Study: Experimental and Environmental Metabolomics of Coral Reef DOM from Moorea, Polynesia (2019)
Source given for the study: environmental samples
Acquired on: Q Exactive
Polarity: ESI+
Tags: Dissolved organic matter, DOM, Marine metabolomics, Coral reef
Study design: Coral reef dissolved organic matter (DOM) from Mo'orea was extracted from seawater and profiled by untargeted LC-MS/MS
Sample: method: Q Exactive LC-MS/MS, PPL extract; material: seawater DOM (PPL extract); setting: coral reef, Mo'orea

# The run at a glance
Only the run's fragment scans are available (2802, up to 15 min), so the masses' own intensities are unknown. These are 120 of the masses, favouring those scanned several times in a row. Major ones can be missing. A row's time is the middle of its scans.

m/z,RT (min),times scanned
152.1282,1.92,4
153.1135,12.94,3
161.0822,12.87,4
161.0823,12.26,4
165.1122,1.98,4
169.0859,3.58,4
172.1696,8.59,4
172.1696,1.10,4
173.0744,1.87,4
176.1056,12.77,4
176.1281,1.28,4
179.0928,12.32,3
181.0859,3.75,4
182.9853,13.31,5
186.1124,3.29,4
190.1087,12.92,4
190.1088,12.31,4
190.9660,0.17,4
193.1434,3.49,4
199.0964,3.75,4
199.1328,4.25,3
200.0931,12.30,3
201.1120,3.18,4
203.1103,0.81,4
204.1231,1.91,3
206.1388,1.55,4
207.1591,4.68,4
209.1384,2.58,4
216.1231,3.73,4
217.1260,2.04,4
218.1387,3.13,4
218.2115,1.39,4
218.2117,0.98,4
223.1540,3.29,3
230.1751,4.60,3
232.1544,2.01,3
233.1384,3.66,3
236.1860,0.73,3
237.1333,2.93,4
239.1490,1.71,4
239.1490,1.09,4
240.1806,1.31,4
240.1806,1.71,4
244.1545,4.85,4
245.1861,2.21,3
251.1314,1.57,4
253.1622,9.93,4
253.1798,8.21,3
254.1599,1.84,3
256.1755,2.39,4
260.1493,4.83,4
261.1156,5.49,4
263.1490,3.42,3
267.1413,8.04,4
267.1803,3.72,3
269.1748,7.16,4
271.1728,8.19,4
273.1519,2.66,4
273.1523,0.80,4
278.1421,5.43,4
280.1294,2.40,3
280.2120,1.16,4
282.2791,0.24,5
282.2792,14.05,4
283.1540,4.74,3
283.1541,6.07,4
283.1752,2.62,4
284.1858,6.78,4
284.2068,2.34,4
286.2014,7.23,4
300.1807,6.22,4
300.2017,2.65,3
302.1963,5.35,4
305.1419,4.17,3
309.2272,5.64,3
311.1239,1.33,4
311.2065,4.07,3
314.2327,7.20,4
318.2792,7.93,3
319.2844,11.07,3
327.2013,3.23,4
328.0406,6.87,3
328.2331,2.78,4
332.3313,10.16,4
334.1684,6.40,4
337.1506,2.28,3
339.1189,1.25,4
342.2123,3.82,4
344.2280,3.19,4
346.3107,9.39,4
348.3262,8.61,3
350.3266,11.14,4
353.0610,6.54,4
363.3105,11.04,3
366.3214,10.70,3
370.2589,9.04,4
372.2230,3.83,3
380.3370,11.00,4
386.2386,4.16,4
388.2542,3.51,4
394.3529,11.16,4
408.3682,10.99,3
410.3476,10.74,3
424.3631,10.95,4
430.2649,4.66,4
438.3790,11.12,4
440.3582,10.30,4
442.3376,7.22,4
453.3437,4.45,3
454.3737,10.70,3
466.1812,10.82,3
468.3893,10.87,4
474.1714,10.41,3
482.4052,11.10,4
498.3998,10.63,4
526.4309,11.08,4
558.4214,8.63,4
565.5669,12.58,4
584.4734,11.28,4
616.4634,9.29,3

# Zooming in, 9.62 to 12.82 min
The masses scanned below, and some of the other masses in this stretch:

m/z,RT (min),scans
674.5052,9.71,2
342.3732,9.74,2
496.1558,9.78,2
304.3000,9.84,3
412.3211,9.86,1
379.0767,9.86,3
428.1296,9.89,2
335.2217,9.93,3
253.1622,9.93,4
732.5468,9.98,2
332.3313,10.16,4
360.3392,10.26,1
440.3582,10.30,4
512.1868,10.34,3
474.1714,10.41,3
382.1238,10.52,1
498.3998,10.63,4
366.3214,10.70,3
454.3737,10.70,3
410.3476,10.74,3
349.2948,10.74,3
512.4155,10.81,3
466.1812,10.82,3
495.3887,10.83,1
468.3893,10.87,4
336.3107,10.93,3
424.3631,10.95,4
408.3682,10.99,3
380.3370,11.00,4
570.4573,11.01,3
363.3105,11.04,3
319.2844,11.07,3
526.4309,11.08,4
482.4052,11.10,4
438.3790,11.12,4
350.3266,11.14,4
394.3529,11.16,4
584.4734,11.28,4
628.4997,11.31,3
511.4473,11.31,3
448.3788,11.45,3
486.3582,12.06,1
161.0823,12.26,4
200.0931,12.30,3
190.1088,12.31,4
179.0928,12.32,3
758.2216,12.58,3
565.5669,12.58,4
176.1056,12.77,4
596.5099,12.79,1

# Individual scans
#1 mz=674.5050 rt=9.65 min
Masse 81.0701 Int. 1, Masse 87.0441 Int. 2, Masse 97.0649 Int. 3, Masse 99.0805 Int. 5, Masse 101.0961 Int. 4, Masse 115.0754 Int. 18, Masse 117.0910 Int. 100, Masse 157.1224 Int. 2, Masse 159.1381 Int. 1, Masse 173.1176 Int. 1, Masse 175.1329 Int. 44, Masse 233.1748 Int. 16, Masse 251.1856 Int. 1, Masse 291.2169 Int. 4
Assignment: Likely PPG (11), CC(O)COC(C)COC(C)COC(C)COC(C)COC(C)COC(C)COC(C)COC(C)COC(C)COC(C)CO (C33H68O12, [M+NH4]+). Likely class: Organooxygen compounds.
Assigned peaks: m/z 233.1748 C12H25O4+; m/z 175.1329 C9H19O3+; m/z 117.0910 C6H13O2+; m/z 115.0754 C6H11O2+; m/z 101.0961 C6H13O+; m/z 99.0805 C6H11O+
Candidates for C33H68O12 [M+NH4]+, with the chance of each: PPG (11), CC(O)COC(C)COC(C)COC(C)COC(C)COC(C)COC(C)COC(C)COC(C)COC(C)COC(C)CO: 0.71; something else: 0.29

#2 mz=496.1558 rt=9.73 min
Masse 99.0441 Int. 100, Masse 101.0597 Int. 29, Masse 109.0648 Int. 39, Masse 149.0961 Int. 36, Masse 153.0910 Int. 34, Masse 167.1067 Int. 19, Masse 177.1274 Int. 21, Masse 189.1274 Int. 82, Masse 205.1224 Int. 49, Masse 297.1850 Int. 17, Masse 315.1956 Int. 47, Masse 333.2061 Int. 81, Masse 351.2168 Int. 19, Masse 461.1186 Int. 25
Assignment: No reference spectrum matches. No confident formula. Mass differences fit H2O + NH3 to 461.1186. Fragments with one fitting formula: 153.0910 C9H13O2+, 149.0961 C10H13O+, 109.0648 C7H9O+, 101.0597 C5H9O2+, 99.0441 C5H7O2+.

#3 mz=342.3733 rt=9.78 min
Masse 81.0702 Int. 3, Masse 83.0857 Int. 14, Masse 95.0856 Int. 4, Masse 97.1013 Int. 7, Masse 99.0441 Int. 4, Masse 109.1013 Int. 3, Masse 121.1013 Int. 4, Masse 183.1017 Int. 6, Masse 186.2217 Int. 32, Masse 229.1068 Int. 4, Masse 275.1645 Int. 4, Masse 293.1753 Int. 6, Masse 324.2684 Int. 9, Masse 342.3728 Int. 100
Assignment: Ion formula probably C22H48NO+.
Assigned peaks: m/z 342.3728 precursor; m/z 186.2217 C12H28N+ loss of C10H20O; m/z 109.1013 C8H13+; m/z 97.1013 C7H13+; m/z 95.0856 C7H11+; m/z 83.0857 C6H11+; m/z 81.0702 C6H9+

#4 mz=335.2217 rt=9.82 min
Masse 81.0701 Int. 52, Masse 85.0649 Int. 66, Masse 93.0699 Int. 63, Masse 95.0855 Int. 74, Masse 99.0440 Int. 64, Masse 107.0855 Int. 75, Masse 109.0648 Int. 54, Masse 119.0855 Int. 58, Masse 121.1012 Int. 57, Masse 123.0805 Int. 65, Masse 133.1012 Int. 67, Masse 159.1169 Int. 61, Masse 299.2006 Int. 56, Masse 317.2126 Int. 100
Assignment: Ion formula C20H31O4+; adduct and structure open.
Assigned peaks: m/z 299.2006 C20H27O2+ loss of 2 H2O; m/z 159.1169 C12H15+ loss of C8H16O4; m/z 133.1012 C10H13+; m/z 121.1012 C9H13+; m/z 119.0855 C9H11+; m/z 109.0648 C7H9O+; m/z 107.0855 C8H11+; m/z 99.0440 C5H7O2+; m/z 95.0855 C7H11+; m/z 93.0699 C7H9+; m/z 85.0649 C5H9O+; m/z 81.0701 C6H9+

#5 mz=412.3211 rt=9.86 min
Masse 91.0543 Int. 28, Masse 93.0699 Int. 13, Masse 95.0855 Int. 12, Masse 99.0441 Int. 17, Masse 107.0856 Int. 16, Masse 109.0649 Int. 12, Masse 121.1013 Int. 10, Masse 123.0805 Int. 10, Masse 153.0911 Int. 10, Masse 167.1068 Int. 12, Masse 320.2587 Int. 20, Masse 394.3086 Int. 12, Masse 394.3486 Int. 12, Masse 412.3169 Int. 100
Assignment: Ion formula probably C27H42NO2+.
Assigned peaks: m/z 412.3169 precursor; m/z 320.2587 C20H34NO2+ loss of C7H8; m/z 167.1068 C10H15O2+; m/z 153.0911 C9H13O2+; m/z 121.1013 C9H13+; m/z 109.0649 C7H9O+; m/z 107.0856 C8H11+; m/z 99.0441 C5H7O2+; m/z 95.0855 C7H11+; m/z 93.0699 C7H9+; m/z 91.0543 C7H7+

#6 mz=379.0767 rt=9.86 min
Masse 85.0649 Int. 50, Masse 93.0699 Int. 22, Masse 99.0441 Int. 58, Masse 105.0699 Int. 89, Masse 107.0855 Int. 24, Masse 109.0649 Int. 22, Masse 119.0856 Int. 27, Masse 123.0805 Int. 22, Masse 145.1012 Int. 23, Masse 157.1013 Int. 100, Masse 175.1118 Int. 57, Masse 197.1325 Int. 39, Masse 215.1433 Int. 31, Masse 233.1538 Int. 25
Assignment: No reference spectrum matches. Formula candidates: C16H15N2O9+ 0.13; C19H20ClO4S+ 0.11. Fragments with one fitting formula: 157.1013 C12H13+, 145.1012 C11H13+, 119.0856 C9H11+, 109.0649 C7H9O+, 107.0855 C8H11+, 105.0699 C8H9+, 99.0441 C5H7O2+, 93.0699 C7H9+, 85.0649 C5H9O+.

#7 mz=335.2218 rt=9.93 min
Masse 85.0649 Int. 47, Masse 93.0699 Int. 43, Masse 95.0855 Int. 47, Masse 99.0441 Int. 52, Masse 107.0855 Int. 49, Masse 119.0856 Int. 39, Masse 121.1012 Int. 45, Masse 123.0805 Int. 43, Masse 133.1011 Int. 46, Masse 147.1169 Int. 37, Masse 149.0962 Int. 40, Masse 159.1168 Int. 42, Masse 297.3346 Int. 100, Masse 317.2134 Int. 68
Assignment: Ion formula C20H31O4+; adduct and structure open.
Assigned peaks: m/z 159.1168 C12H15+ loss of C8H16O4; m/z 149.0962 C10H13O+ loss of C10H18O3; m/z 147.1169 C11H15+ loss of C9H16O4; m/z 133.1011 C10H13+; m/z 121.1012 C9H13+; m/z 119.0856 C9H11+; m/z 107.0855 C8H11+; m/z 99.0441 C5H7O2+; m/z 95.0855 C7H11+; m/z 93.0699 C7H9+; m/z 85.0649 C5H9O+

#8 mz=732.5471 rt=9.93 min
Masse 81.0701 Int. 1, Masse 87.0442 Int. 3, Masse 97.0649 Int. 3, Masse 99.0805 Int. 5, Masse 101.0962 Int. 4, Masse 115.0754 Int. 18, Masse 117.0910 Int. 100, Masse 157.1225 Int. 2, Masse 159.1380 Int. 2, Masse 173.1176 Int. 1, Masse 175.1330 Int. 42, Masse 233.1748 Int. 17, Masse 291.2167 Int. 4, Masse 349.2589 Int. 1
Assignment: Likely PPG (12), CC(O)COC(C)COC(C)COC(C)COC(C)COC(C)COC(C)COC(C)COC(C)COC(C)COC(C)COC(C)CO (C36H74O13, [M+NH4]+). Likely class: Organooxygen compounds.
Assigned peaks: m/z 233.1748 C12H25O4+; m/z 175.1330 C9H19O3+; m/z 117.0910 C6H13O2+; m/z 115.0754 C6H11O2+; m/z 101.0962 C6H13O+; m/z 99.0805 C6H11O+
Candidates for C36H74O13 [M+NH4]+, with the chance of each: PPG (12), CC(O)COC(C)COC(C)COC(C)COC(C)COC(C)COC(C)COC(C)COC(C)COC(C)COC(C)COC(C)CO: 0.89; something else: 0.11

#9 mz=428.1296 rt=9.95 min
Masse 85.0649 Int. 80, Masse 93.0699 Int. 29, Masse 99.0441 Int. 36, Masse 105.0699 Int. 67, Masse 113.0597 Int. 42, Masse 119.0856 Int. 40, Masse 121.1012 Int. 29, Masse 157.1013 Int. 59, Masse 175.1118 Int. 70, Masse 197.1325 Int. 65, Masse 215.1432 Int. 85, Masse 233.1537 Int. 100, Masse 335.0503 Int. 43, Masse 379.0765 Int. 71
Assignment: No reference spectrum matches. Formula candidates: C17H22N3O10+ 0.74. Top candidate: [M+H]+ of C17H21N3O10. If C17H22N3O10+: assigned product ions: 379.0765 C16H15N2O9+, 335.0503 C14H11N2O8+, 233.1537 C15H21O2+, 215.1432 C15H19O+, 197.1325 C15H17+, 175.1118 C12H15O+, 157.1013 C12H13+, 121.1012 C9H13+, 119.0856 C9H11+, 113.0597 C6H9O2+, 105.0699 C8H9+, 99.0441 C5H7O2+, 93.0699 C7H9+, 85.0649 C5H9O+.

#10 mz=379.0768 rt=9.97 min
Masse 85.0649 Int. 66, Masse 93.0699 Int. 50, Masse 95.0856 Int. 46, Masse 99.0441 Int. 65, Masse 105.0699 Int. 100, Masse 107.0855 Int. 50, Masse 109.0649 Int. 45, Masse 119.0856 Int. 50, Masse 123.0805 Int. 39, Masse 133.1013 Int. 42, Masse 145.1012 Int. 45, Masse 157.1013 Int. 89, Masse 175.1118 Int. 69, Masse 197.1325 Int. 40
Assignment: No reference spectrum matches. Formula candidates: C16H15N2O9+ 0.29; C19H20ClO4S+ 0.10. Fragments with one fitting formula: 157.1013 C12H13+, 145.1012 C11H13+, 133.1013 C10H13+, 119.0856 C9H11+, 109.0649 C7H9O+, 107.0855 C8H11+, 105.0699 C8H9+, 99.0441 C5H7O2+, 95.0856 C7H11+, 93.0699 C7H9+, 85.0649 C5H9O+.

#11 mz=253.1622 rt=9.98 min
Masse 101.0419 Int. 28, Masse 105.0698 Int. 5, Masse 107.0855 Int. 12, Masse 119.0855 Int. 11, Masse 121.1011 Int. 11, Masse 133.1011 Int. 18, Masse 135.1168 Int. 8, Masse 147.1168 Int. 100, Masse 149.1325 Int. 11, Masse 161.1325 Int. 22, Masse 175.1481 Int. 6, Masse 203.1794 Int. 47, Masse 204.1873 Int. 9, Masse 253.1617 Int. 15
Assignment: Ion formula probably C15H25OS+.
Assigned peaks: m/z 253.1617 precursor; m/z 203.1794 C15H23+ loss of H2OS; m/z 175.1481 C13H19+ loss of C2H6OS; m/z 161.1325 C12H17+ loss of C3H8OS; m/z 149.1325 C11H17+ loss of C4H8OS; m/z 147.1168 C11H15+ loss of C4H10OS; m/z 135.1168 C10H15+ loss of C5H10OS; m/z 133.1011 C10H13+ loss of C5H12OS; m/z 121.1011 C9H13+ loss of C6H12OS; m/z 119.0855 C9H11+ loss of C6H14OS; m/z 107.0855 C8H11+ loss of C7H14OS; m/z 105.0698 C8H9+ loss of C7H16OS; m/z 101.0419 C5H9S+ loss of C10H16O

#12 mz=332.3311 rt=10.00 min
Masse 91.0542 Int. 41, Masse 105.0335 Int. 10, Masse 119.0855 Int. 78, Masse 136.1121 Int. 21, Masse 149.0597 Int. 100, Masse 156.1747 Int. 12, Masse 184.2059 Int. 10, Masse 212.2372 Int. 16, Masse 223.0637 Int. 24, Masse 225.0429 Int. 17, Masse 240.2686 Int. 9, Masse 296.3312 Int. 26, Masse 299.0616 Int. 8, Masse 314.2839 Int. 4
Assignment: Ion formula C23H42N+; adduct and structure open.

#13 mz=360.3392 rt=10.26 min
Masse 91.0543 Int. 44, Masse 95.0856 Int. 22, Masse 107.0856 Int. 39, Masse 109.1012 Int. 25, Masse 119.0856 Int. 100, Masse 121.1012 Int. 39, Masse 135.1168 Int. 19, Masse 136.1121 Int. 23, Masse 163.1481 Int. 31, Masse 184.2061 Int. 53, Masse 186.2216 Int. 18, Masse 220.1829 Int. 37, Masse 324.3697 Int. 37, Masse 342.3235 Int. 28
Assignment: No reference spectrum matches. No confident formula. Fragments with one fitting formula: 163.1481 C12H19+, 136.1121 C9H14N+, 135.1168 C10H15+, 121.1012 C9H13+, 119.0856 C9H11+, 109.1012 C8H13+, 107.0856 C8H11+, 95.0856 C7H11+, 91.0543 C7H7+. Possible markers: 91.0543 (benzyl or tropylium).

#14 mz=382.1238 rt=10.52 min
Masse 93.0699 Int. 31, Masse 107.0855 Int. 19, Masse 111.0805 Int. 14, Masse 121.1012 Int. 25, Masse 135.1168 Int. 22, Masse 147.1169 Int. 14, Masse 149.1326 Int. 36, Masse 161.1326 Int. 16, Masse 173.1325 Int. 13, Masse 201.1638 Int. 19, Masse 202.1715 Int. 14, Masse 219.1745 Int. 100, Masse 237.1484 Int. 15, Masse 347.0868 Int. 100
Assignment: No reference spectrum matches. Formula candidates: C12H26NNaO9P+ 0.14. Mass differences fit H2O + NH3 to 347.0868. Fragments with one fitting formula: 173.1325 C13H17+, 161.1326 C12H17+, 149.1326 C11H17+, 147.1169 C11H15+, 135.1168 C10H15+, 121.1012 C9H13+, 111.0805 C7H11O+, 107.0855 C8H11+, 93.0699 C7H9+.

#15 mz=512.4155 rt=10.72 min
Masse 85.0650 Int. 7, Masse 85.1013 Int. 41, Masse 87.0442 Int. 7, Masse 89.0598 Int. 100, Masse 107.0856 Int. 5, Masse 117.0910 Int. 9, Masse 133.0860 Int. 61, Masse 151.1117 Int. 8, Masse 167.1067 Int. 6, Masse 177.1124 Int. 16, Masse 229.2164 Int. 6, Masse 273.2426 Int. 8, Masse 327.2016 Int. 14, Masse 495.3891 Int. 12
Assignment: Tentatively Dodecylheptaglycol, CCCCCCCCCCCCOCCOCCOCCOCCOCCOCCOCCO or a related isomer (C26H54O8, [M+NH4]+). Likely class: Organooxygen compounds.
Assigned peaks: m/z 495.3891 C26H55O8+ loss of NH3; m/z 327.2016 C14H31O8+ loss of C12H27N; m/z 273.2426 C16H33O3+; m/z 229.2164 C14H29O2+; m/z 177.1124 C8H17O4+; m/z 167.1067 C10H15O2+; m/z 151.1117 C10H15O+; m/z 133.0860 C6H13O3+; m/z 117.0910 C6H13O2+; m/z 107.0856 C8H11+; m/z 89.0598 C4H9O2+; m/z 87.0442 C4H7O2+; m/z 85.1013 C6H13+; m/z 85.0650 C5H9O+

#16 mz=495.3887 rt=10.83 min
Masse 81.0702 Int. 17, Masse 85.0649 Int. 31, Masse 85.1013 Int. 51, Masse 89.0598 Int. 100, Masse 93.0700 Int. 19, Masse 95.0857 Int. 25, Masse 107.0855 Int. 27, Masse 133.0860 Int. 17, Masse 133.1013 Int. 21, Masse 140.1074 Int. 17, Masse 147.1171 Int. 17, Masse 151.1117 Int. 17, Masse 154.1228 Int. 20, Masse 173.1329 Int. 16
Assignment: Elutes with scan 15, and the two masses fit one molecule, C26H54O8, as [M+NH4]+ there and [M+H]+ here. That would make the ion C26H55O8+.
Assigned peaks: m/z 173.1329 C13H17+; m/z 151.1117 C10H15O+; m/z 147.1171 C11H15+; m/z 133.1013 C10H13+; m/z 133.0860 C6H13O3+; m/z 107.0855 C8H11+; m/z 95.0857 C7H11+; m/z 93.0700 C7H9+; m/z 89.0598 C4H9O2+; m/z 85.1013 C6H13+; m/z 85.0649 C5H9O+; m/z 81.0702 C6H9+
Candidates for C26H54O8 [M+H]+, with the chance of each: Dodecylheptaglycol, CCCCCCCCCCCCOCCOCCOCCOCCOCCOCCOCCO: 0.19; something else: 0.81

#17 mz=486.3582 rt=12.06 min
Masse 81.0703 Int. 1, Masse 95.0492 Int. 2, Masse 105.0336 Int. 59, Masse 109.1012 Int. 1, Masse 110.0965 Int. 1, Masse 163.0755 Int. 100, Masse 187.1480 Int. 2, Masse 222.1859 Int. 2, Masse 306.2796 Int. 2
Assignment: Ion formula probably C30H48NO4+.
Assigned peaks: m/z 163.0755 C10H11O2+; m/z 105.0336 C7H5O+

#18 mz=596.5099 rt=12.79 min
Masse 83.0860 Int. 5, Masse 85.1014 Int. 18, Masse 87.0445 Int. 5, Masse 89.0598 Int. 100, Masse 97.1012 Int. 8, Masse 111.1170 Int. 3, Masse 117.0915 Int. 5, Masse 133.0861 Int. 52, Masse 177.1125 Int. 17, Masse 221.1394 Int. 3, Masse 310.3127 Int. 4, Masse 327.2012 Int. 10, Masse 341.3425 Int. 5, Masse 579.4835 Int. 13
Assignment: Ion C32H70NO8+, likely [M+NH4]+ of C32H66O8; structure open. Likely class: Organooxygen compounds.
Assigned peaks: m/z 579.4835 C32H67O8+ loss of NH3; m/z 327.2012 C14H31O8+; m/z 117.0915 C6H13O2+; m/z 97.1012 C7H13+; m/z 87.0445 C4H7O2+; m/z 85.1014 C6H13+; m/z 83.0860 C6H11+
Candidates for C32H66O8 [M+NH4]+, with the chance of each: CCCCCCCCCCCCCCCCCCOCCOCCOCCOCCOCCOCCOCCO: 0.51; something else: 0.49

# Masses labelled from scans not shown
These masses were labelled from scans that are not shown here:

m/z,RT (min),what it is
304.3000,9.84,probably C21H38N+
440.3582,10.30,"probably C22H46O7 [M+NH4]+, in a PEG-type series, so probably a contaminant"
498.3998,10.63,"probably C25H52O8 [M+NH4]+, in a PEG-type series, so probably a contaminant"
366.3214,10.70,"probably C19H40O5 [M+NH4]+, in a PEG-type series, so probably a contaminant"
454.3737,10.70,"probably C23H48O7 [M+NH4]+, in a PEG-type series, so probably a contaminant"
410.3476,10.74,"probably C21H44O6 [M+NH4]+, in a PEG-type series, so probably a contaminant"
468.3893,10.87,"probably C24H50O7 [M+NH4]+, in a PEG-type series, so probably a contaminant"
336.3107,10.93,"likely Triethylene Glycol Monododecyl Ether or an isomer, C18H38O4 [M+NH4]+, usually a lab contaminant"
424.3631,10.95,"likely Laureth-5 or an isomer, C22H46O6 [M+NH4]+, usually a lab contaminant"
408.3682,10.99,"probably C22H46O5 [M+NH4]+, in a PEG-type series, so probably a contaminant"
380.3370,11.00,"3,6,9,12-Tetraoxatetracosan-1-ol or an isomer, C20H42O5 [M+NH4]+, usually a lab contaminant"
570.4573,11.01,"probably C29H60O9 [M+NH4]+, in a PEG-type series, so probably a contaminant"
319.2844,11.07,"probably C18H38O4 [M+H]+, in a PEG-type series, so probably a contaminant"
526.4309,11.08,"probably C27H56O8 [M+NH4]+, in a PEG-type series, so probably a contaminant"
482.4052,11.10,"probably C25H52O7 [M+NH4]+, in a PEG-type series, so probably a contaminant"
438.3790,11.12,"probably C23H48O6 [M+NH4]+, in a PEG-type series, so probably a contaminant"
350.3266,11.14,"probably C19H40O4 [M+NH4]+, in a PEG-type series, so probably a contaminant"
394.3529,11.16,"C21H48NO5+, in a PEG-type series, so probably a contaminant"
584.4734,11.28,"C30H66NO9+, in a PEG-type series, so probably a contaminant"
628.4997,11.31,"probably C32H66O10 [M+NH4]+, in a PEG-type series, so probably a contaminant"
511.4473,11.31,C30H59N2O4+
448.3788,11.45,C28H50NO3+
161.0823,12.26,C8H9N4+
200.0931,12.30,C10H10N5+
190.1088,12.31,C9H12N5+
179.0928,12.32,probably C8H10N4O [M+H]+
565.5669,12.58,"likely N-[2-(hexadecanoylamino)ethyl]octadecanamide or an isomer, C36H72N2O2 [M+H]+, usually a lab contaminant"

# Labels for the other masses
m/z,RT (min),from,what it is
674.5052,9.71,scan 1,"likely PPG (11), C33H68O12 [M+NH4]+, usually a lab contaminant"
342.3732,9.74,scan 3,tentatively C22H48NO+
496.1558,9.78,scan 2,unassigned
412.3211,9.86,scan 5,tentatively C27H42NO2+
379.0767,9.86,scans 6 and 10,unassigned
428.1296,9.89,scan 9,unassigned
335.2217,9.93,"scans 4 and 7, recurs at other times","C20H31O4+ (perhaps background, or a peak's tail)"
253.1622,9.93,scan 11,tentatively C15H25OS+
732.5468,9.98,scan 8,"likely PPG (12), C36H74O13 [M+NH4]+, usually a lab contaminant"
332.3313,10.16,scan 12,probably C23H42N+
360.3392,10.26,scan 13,unassigned
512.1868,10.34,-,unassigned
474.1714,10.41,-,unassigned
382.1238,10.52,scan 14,unassigned
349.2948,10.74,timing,"probably [M+H]+ of the molecule that gives 366.3214 (C19H40O5), in a PEG-type series, so probably a contaminant"
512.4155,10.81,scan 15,"tentatively Dodecylheptaglycol or an isomer, C26H54O8 [M+NH4]+, usually a lab contaminant"
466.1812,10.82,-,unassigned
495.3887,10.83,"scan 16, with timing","probably [M+H]+ of the molecule that gives 512.4155 (tentatively Dodecylheptaglycol or an isomer), usually a lab contaminant"
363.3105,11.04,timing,"probably [M+H]+ of the molecule that gives 380.3370 (3,6,9,12-Tetraoxatetracosan-1-ol or an isomer), usually a lab contaminant"
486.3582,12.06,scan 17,tentatively C30H48NO4+
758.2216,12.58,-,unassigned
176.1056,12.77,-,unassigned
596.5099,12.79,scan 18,"probably C32H66O8 [M+NH4]+, in a PEG-type series, so probably a contaminant"

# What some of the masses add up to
- At 10.70 min, 2 masses probably come from one molecule, C19H40O5, in a PEG-type series, so probably a contaminant: 366.3214 [M+NH4]+ and 349.2948 [M+H]+.
- At 10.81 min, 2 masses probably come from one molecule, tentatively Dodecylheptaglycol or an isomer (C26H54O8), usually a lab contaminant: 512.4155 [M+NH4]+ and 495.3887 [M+H]+.
- At 11.00 min, 2 masses probably come from one molecule, 3,6,9,12-Tetraoxatetracosan-1-ol or an isomer (C20H42O5), usually a lab contaminant: 380.3370 [M+NH4]+ and 363.3105 [M+H]+.